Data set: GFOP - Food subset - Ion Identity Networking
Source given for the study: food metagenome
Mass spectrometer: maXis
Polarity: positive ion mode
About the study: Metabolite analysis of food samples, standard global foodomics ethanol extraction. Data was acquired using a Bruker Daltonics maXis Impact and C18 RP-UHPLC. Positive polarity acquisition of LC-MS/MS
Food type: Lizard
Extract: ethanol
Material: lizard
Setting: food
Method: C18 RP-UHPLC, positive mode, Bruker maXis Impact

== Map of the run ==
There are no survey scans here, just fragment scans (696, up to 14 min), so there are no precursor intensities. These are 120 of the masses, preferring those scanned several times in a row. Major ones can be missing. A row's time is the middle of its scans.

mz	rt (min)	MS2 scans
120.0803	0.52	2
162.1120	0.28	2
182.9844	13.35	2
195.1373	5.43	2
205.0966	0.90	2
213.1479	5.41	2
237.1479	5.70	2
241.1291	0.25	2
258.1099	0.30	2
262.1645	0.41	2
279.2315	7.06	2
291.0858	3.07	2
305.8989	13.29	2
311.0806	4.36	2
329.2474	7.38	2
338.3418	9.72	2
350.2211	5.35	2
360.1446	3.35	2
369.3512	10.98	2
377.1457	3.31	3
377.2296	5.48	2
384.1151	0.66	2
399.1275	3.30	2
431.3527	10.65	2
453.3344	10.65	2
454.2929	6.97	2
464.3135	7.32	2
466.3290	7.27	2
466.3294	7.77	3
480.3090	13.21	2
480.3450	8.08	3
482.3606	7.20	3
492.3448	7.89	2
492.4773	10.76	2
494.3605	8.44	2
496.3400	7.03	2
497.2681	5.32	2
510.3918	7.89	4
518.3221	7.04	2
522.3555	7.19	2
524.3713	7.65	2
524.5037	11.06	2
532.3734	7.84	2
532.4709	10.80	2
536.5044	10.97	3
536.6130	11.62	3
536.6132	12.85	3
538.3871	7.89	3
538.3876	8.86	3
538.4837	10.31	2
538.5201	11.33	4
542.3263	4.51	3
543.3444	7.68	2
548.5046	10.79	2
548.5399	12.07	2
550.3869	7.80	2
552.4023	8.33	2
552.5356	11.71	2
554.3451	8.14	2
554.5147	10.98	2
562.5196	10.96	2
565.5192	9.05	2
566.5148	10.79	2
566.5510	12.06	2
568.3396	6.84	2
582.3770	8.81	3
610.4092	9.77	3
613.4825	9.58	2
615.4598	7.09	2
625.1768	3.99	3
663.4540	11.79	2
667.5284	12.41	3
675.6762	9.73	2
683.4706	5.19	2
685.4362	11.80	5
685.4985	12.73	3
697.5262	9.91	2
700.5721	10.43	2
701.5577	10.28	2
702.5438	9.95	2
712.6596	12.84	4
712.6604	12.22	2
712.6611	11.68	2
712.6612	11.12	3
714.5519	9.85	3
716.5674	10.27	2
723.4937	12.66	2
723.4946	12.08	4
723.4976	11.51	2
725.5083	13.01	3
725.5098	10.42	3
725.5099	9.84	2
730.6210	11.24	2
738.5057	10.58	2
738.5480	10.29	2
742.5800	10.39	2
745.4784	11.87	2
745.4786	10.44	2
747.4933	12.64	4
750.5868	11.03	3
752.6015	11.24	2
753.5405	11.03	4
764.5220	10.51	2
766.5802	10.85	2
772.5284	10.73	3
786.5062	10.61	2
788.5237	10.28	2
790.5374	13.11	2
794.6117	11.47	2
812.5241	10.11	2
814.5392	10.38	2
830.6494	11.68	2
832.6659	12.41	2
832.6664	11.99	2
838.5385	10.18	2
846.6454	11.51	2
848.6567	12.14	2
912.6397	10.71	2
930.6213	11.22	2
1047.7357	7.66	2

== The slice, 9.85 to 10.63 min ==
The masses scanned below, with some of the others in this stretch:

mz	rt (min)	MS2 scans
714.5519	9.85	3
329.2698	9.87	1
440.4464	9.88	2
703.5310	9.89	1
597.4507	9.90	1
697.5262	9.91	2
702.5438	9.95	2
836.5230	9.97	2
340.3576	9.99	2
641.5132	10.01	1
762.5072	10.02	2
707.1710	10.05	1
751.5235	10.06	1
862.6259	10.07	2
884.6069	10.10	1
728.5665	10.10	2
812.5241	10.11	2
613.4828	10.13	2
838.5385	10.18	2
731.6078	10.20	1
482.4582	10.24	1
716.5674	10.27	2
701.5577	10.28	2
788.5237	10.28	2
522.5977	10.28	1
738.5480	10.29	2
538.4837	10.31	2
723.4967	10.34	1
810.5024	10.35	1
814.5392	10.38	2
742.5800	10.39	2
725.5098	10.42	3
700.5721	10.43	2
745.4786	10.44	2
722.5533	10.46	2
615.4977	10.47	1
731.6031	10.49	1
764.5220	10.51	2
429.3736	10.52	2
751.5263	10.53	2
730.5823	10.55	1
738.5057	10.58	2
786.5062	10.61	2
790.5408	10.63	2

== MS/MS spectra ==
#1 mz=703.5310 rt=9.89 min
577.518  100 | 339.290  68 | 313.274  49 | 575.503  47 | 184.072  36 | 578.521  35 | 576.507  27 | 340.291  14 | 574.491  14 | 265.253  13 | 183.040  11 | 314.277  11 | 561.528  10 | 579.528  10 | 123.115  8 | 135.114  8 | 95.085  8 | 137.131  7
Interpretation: Small ions: 95.085 C7H11+.

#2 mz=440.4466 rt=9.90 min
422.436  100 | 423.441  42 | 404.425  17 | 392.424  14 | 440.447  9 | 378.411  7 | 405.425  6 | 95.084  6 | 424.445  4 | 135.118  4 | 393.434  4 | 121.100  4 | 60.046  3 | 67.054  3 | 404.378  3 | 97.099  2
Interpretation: Precursor loses H2O to 422.436, 2 H2O to 404.425. Candidate ion formulas, none certain: C28H58NO2+, score 0.95. If right, neutral C28H57NO2, [M+H]+. Under C28H58NO2+: fragment formulas: 422.436 C28H56NO+, 404.425 C28H54N+, 392.424 C27H54N+.

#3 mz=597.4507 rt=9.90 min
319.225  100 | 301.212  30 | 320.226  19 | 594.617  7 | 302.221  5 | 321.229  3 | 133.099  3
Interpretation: Ion formula probably C36H62NaO5+.
Chance of each structure for C36H62O5 [M+Na]+: CCC=CCC=CCC(O)CCCCCCCCC(=O)OC(CC=CCC=CCC)CCCCCCCCC(=O)O 10%; CCC=CCCC(O)CC=CCCCCCCCC(=O)OC(CC=CCCCCCCCC(=O)O)CCC=CCC 5%; none of these 85%
Assigned peaks: 301.212 C18H30NaO2+; 319.225 C20H31O3+

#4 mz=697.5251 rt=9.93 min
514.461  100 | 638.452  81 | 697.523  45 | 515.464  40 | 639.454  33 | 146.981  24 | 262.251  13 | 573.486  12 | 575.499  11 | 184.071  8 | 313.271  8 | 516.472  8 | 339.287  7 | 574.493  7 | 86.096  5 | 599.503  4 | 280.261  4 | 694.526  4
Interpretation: [M+Na]+ of SM 32:1;O2, C37H75N2O6P.
Assigned peaks: 86.096 C5H12N+; 146.981 C2H5NaO4P+; 262.251 C16H33NNa+; 280.261 C16H35NNaO+; 514.461 C34H60NO2+; 516.472 C32H63NNaO2+; 574.493 C33H69NO4P+; 638.452 C34H66NNaO6P+ (loss of C3H9N); 697.523 C37H75N2NaO6P+ (precursor)

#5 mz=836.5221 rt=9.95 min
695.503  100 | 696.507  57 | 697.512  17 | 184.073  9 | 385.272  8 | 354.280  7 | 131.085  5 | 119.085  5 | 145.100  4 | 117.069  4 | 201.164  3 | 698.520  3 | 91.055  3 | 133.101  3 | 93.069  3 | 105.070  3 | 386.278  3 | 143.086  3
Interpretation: Composition C49H75NO8P+; not identified further. Class: Glycerophospholipids.
Assigned peaks: 119.085 C9H11+; 131.085 C10H11+; 145.100 C11H13+; 184.073 C5H15NO4P+; 354.280 C24H36NO+; 385.272 C25H37O3+; 695.503 C47H67O4+

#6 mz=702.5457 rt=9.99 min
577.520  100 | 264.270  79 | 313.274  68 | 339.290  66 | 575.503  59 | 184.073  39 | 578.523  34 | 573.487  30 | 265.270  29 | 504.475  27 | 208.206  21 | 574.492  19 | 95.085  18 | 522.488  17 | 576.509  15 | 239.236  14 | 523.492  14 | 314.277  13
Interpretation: Ion formula probably C39H77NO7P+. This scan alone may not settle the call.
Assigned peaks: 95.085 C7H11+; 184.073 C5H15NO4P+; 208.206 C14H26N+; 239.236 C16H31O+; 313.274 C19H37O3+; 339.290 C24H37N+•; 504.475 C33H62NO2+; 522.488 C33H64NO3+; 573.487 C37H65O4+; 574.492 C33H69NO4P+; 575.503 C37H67O4+; 577.520 C37H69O4+

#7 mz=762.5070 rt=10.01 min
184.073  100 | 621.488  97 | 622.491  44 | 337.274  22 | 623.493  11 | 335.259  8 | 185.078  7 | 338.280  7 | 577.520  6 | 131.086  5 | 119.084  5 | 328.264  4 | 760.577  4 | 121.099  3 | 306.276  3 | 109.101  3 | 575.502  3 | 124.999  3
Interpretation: Composition C43H73NO8P+; not identified further. Class: Glycerophospholipids.
Assigned peaks: 119.084 C9H11+; 131.086 C10H11+; 184.073 C5H15NO4P+; 337.274 C21H37O3+; 621.488 C41H65O4+

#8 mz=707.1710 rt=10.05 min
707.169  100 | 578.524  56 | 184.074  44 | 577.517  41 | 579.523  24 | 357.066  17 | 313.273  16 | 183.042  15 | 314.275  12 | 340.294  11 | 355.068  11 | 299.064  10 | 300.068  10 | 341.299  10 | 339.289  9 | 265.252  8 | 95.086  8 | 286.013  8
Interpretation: Small ions: 95.086 C7H11+.

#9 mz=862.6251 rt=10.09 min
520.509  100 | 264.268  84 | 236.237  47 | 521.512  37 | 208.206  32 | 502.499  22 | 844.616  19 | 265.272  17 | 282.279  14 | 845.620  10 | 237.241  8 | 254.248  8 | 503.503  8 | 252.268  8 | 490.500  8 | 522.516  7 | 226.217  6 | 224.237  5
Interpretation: Level 3: C46H87NO13 | [M+H]+ | Hex2Cer 34:1;O2 or isomer. (dihexosylceramide).
Assigned peaks: 252.268 C17H34N+; 264.268 C18H34N+; 282.279 C18H36NO+; 502.499 C34H64NO+; 520.509 C34H66NO2+

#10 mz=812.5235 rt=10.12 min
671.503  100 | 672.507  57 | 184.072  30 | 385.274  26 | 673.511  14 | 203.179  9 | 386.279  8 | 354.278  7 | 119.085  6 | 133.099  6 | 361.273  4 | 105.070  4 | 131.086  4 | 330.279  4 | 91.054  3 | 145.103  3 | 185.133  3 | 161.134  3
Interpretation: Composition C47H75NO8P+; not identified further.
Assigned peaks: 105.070 C8H9+; 119.085 C9H11+; 131.086 C10H11+; 184.072 C5H15NO4P+; 203.179 C15H23+; 354.278 C24H36NO+; 361.273 C23H37O3+; 385.274 C25H37O3+; 671.503 C45H67O4+

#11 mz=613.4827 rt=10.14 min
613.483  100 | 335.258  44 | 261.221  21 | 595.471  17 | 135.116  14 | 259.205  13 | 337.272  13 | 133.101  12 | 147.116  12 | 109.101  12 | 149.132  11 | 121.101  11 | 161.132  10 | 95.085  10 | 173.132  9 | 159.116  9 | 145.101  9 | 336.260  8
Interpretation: Composition C39H65O5+; not identified further. Class: Glycerolipids.
Assigned peaks: 95.085 C7H11+; 109.101 C8H13+; 121.101 C9H13+; 133.101 C10H13+; 135.116 C10H15+; 145.101 C11H13+; 147.116 C11H15+; 149.132 C11H17+; 159.116 C12H15+; 161.132 C12H17+; 173.132 C13H17+; 259.205 C18H27O+; 261.221 C18H29O+; 335.258 C21H35O3+; 337.272 C21H37O3+; 595.471 C39H63O4+ (loss of H2O); 613.483 C39H65O5+ (precursor)

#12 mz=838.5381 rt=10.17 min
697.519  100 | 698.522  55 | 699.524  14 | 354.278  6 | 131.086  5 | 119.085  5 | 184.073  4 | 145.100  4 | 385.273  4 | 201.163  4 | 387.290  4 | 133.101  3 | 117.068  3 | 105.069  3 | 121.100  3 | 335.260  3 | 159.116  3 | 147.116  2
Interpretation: Lipid: PE 44:11 (C49H76NO8P, [M+H]+). Only the total of carbons and double bonds is known.
Assigned peaks: 119.085 C9H11+; 131.086 C10H11+; 145.100 C11H13+; 201.163 C15H21+; 354.278 C24H36NO+; 385.273 C25H37O3+; 697.519 C47H69O4+

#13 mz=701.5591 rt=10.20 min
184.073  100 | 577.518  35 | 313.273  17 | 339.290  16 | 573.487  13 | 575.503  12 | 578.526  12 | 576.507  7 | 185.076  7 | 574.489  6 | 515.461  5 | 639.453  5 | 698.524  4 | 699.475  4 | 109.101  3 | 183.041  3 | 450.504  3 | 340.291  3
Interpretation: Lipid: SM 34:2;O2 (C39H77N2O6P, [M+H]+). Sum composition; the individual chains are not resolved.
Assigned peaks: 184.073 C5H15NO4P+; 313.273 C19H37O3+; 576.507 C33H71NO4P+; 578.526 C33H73NO4P+

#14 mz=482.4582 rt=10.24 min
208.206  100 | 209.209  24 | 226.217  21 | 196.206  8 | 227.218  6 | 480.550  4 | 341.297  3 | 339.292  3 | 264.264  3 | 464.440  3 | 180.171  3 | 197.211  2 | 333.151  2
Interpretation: Candidate ion formulas, none certain: C30H60NO3+, score 0.56. If right, neutral C30H59NO3, [M+H]+. Under C30H60NO3+: fragment formulas: 226.217 C14H28NO+, 208.206 C14H26N+, 196.206 C13H26N+.

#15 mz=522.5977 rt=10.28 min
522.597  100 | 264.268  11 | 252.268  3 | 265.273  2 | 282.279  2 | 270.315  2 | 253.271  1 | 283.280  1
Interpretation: Ion formula probably C36H76N+.

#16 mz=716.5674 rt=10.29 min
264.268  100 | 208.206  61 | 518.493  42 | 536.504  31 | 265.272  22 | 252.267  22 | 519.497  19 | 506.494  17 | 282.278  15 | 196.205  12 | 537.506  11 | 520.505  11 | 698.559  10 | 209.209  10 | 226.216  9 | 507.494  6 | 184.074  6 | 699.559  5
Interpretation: Likely formula C40H77NO9 ([M+H]+, ion C40H78NO9+).
Assigned peaks: 196.205 C13H26N+; 208.206 C14H26N+; 226.216 C14H28NO+; 252.267 C17H34N+; 264.268 C18H34N+; 282.278 C18H36NO+; 518.493 C34H64NO2+; 520.505 C34H66NO2+; 536.504 C34H66NO3+

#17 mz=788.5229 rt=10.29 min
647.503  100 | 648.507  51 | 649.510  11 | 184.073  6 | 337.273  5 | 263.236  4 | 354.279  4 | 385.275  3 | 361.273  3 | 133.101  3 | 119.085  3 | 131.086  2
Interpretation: Composition C45H75NO8P+; not identified further. Class: Glycerophospholipids.
Assigned peaks: 184.073 C5H15NO4P+; 263.236 C18H31O+; 337.273 C21H37O3+; 354.279 C24H36NO+; 647.503 C43H67O4+

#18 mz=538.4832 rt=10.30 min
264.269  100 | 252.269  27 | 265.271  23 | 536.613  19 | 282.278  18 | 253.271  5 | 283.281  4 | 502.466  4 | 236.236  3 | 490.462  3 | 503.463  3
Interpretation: Composition C33H64NO4+; not identified further.
Assigned peaks: 252.269 C17H34N+; 264.269 C18H34N+; 282.278 C18H36NO+

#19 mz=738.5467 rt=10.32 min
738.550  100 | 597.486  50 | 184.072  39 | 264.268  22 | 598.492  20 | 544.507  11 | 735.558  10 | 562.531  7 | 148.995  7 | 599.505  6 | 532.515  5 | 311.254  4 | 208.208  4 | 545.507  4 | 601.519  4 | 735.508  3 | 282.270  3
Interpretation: Elutes with scan 16, and the two masses fit one molecule, C40H77NO9, as [M+H]+ there and [M+Na]+ here. Without that clue: Level 3: PC O-34:5 | C42H76NO7P | [M+H]+.
Assigned peaks: 184.072 C5H15NO4P+; 264.268 C18H34N+; 544.507 C36H66NO2+; 545.507 C40H65+; 601.519 C39H69O4+

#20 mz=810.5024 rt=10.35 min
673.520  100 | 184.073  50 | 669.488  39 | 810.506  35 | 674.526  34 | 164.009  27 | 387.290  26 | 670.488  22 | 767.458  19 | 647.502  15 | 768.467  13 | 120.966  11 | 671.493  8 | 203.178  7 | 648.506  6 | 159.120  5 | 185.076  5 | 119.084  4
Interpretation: Ion formula probably C45H74NNaO8P+. Class: Glycerophospholipids. This ion alone may not settle the call.
Assigned peaks: 164.009 C2H8NNaO4P+; 647.502 C43H67O4+; 669.488 C41H68NO4P+•; 767.458 C43H69NaO8P+ (loss of C2H5N); 768.467 C43H70NaO8P+•; 810.506 C45H74NNaO8P+ (precursor)

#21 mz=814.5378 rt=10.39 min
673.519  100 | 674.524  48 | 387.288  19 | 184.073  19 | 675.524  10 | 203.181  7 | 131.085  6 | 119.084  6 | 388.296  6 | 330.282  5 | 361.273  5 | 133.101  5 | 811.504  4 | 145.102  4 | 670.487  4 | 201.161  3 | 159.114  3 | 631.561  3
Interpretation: Composition C47H77NO8P+; not identified further. Class: Glycerophospholipids.
Assigned peaks: 131.085 C10H11+; 133.101 C10H13+; 184.073 C5H15NO4P+; 361.273 C23H37O3+; 387.288 C25H39O3+; 388.296 C21H43NO3P+; 673.519 C45H69O4+

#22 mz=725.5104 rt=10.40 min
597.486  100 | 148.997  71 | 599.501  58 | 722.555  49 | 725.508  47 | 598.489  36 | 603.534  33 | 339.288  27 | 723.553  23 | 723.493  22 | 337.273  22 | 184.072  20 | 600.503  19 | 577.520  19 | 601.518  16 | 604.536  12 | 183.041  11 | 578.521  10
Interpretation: Likely CCCCCC=CCC=CCCCCCCCC(=O)OCC(COP(=O)(O)OCC)OC(=O)CCCCCCCC=CCC=CCCCCC or a close isomer (C41H73O8P, [M+H]+). This ion alone may not settle the call.
Assigned peaks: 183.041 C5H12O5P+; 337.273 C21H37O3+; 339.288 C21H39O3+; 597.486 C39H65O4+; 599.501 C39H67O4+; 601.518 C39H69O4+; 603.534 C39H71O4+; 725.508 C41H74O8P+ (precursor)

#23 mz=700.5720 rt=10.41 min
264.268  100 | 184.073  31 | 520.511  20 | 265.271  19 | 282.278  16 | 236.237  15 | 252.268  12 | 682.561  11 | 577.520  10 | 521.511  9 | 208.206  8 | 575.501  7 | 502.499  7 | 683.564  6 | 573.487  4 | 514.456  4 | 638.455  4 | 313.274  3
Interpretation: The fragments point to hexosylceramide: HexCer 18:1;O2/16:0, C40H77NO8, [M+H]+.
Assigned peaks: 208.206 C14H26N+; 236.237 C16H30N+; 252.268 C17H34N+; 264.268 C18H34N+; 282.278 C18H36NO+; 502.499 C34H64NO+; 575.501 C37H67O4+; 682.561 C40H76NO7+ (loss of H2O)

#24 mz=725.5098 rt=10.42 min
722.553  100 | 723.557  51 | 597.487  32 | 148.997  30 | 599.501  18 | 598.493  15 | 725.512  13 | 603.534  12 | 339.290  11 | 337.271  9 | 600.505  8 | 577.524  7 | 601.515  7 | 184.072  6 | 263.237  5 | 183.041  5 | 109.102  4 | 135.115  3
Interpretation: Ion formula probably C41H74O8P+. This ion alone may not settle the call. Much of the strong signal is not assigned to this ion.

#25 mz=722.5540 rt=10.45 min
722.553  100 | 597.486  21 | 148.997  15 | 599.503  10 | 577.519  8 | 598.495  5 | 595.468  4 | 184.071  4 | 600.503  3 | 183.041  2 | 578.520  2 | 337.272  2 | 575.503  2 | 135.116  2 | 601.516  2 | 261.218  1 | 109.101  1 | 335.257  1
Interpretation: Elutes with scan 23, and the two masses fit one molecule, C40H77NO8, as [M+H]+ there and [M+Na]+ here. Likely the lipid HexCer 34:1;O2 (C40H77NO8, [M+Na]+). This ion alone may not settle the call.
Assigned peaks: 109.101 C8H13+; 135.116 C10H15+; 261.218 C16H30NaO+; 335.257 C21H35O3+; 337.272 C21H37O3+; 575.503 C37H67O4+; 577.519 C37H69O4+; 598.495 C39H66O4+•; 599.503 C39H67O4+; 722.553 C40H77NNaO8+ (precursor)

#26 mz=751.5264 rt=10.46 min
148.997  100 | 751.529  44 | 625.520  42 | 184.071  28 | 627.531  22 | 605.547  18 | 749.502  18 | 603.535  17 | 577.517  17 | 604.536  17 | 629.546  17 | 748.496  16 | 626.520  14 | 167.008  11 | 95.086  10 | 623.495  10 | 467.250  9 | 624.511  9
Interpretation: Likely formula C41H77O8P ([M+Na]+, ion C41H77NaO8P+). Class: Glycerophospholipids.
Assigned peaks: 95.086 C7H11+; 148.997 C2H7NaO4P+; 167.008 C2H9NaO5P+; 467.250 C23H41NaO6P+; 603.535 C39H71O4+; 626.520 C39H71NaO4+•; 627.531 C39H72NaO4+; 629.546 C39H74NaO4+; 751.529 C41H77NaO8P+ (precursor)

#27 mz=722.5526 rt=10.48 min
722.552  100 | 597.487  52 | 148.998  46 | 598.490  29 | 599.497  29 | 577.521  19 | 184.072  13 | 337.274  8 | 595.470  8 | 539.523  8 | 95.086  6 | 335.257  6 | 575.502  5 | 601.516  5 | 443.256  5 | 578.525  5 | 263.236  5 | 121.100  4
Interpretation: Appears at about the same time as scan 23, and the two masses fit one molecule, C40H77NO8, as [M+H]+ there and [M+Na]+ here. Likely the lipid HexCer 34:1;O2 (C40H77NO8, [M+Na]+). This ion alone may not settle the call.
Assigned peaks: 95.086 C7H11+; 121.100 C9H13+; 263.236 C18H31O+; 335.257 C21H35O3+; 337.274 C21H37O3+; 575.502 C37H67O4+; 597.487 C39H65O4+; 599.497 C37H68NaO4+; 722.552 C40H77NNaO8+ (precursor)

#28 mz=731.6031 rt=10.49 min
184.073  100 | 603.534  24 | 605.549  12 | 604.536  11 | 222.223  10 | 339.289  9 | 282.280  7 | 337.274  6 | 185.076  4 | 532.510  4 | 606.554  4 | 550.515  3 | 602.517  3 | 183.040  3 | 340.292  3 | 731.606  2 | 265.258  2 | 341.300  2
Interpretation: [M+H]+ of SM 36:1;O2, C41H83N2O6P (rule-based lipid annotation).
Assigned peaks: 184.073 C5H15NO4P+; 337.274 C21H37O3+; 339.289 C21H39O3+; 532.510 C35H66NO2+; 731.606 C41H84N2O6P+ (precursor)

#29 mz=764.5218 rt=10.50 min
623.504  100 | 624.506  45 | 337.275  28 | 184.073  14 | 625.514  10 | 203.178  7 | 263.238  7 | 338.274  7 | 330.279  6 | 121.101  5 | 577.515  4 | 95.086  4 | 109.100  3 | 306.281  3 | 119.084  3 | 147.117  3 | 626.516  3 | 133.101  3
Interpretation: Composition C43H75NO8P+; not identified further. Class: Glycerophospholipids.
Assigned peaks: 121.101 C9H13+; 184.073 C5H15NO4P+; 203.178 C15H23+; 330.279 C22H36NO+; 337.275 C24H35N+•; 623.504 C41H67O4+

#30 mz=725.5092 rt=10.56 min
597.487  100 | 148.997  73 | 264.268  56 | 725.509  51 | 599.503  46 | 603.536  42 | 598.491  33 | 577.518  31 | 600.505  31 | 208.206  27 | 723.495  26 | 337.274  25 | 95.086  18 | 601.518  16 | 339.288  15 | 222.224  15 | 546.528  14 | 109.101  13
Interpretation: Ion formula probably C41H74O8P+. This scan alone may not settle the call.

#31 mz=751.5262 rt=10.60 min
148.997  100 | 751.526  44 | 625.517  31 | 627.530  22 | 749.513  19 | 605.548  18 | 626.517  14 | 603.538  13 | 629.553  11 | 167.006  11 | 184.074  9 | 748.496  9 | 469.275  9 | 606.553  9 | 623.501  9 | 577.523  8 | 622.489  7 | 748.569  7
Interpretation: Likely formula C41H77O8P ([M+Na]+, ion C41H77NaO8P+). Class: Glycerophospholipids.
Assigned peaks: 148.997 C2H7NaO4P+; 627.530 C39H72NaO4+; 751.526 C41H77NaO8P+ (precursor)

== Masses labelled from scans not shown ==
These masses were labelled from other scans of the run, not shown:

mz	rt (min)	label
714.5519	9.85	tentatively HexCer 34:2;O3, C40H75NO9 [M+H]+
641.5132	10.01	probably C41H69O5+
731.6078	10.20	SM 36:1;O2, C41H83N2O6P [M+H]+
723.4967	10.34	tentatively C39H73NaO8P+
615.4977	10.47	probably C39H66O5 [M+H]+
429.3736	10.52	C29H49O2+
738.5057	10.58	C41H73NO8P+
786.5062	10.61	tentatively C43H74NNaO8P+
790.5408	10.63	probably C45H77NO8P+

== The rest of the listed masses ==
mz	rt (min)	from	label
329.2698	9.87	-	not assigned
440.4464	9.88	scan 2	not assigned
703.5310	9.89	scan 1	not assigned
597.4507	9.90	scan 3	tentatively C36H62NaO5+
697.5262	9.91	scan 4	SM 32:1;O2, C37H75N2O6P [M+Na]+
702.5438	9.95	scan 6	tentatively C39H77NO7P+
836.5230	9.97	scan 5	C49H75NO8P+
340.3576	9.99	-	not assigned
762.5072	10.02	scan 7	C43H73NO8P+
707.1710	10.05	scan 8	not assigned
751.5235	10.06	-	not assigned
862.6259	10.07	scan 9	tentatively Hex2Cer 34:1;O2 or an isomer, C46H87NO13 [M+H]+
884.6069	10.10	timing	probably [M+Na]+ of the molecule that gives 862.6259 (tentatively Hex2Cer 34:1;O2 or an isomer)
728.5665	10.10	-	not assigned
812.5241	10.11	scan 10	C47H75NO8P+
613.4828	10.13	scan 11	C39H65O5+
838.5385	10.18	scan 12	PE 44:11, C49H76NO8P [M+H]+
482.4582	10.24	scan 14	not assigned
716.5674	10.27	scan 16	probably C40H77NO9 [M+H]+
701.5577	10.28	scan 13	SM 34:2;O2, C39H77N2O6P [M+H]+
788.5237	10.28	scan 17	C45H75NO8P+
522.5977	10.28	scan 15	tentatively C36H76N+
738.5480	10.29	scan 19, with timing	PC O-34:5, C42H76NO7P [M+H]+, though it may just be [M+Na]+ of the molecule that gives 716.5674 (C40H77NO9)
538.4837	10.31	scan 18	C33H64NO4+
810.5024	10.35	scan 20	tentatively C45H74NNaO8P+
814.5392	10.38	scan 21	C47H77NO8P+
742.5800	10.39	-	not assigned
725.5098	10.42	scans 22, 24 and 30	likely CCCCCC=CCC=CCCCCCCCC(=O)OCC(COP(=O)(O)OCC)OC(=O)CCCCCCCC=CCC=CCCCCC or an isomer, C41H73O8P [M+H]+
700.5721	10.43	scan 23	HexCer 18:1;O2/16:0, C40H77NO8 [M+H]+
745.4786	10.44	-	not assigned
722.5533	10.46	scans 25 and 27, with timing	probably [M+Na]+ of the molecule that gives 700.5721 (HexCer 18:1;O2/16:0)
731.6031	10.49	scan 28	SM 36:1;O2, C41H83N2O6P [M+H]+
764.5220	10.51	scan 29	C43H75NO8P+
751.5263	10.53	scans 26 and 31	probably C41H77O8P [M+Na]+
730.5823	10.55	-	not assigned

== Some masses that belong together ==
- At 10.07 min, 2 masses probably come from one molecule, tentatively Hex2Cer 34:1;O2 or an isomer (C46H87NO13): 862.6259 [M+H]+ and 884.6069 [M+Na]+.
- At 10.43 min, 2 masses probably come from one molecule, HexCer 18:1;O2/16:0 (C40H77NO8): 700.5721 [M+H]+ and 722.5533 [M+Na]+.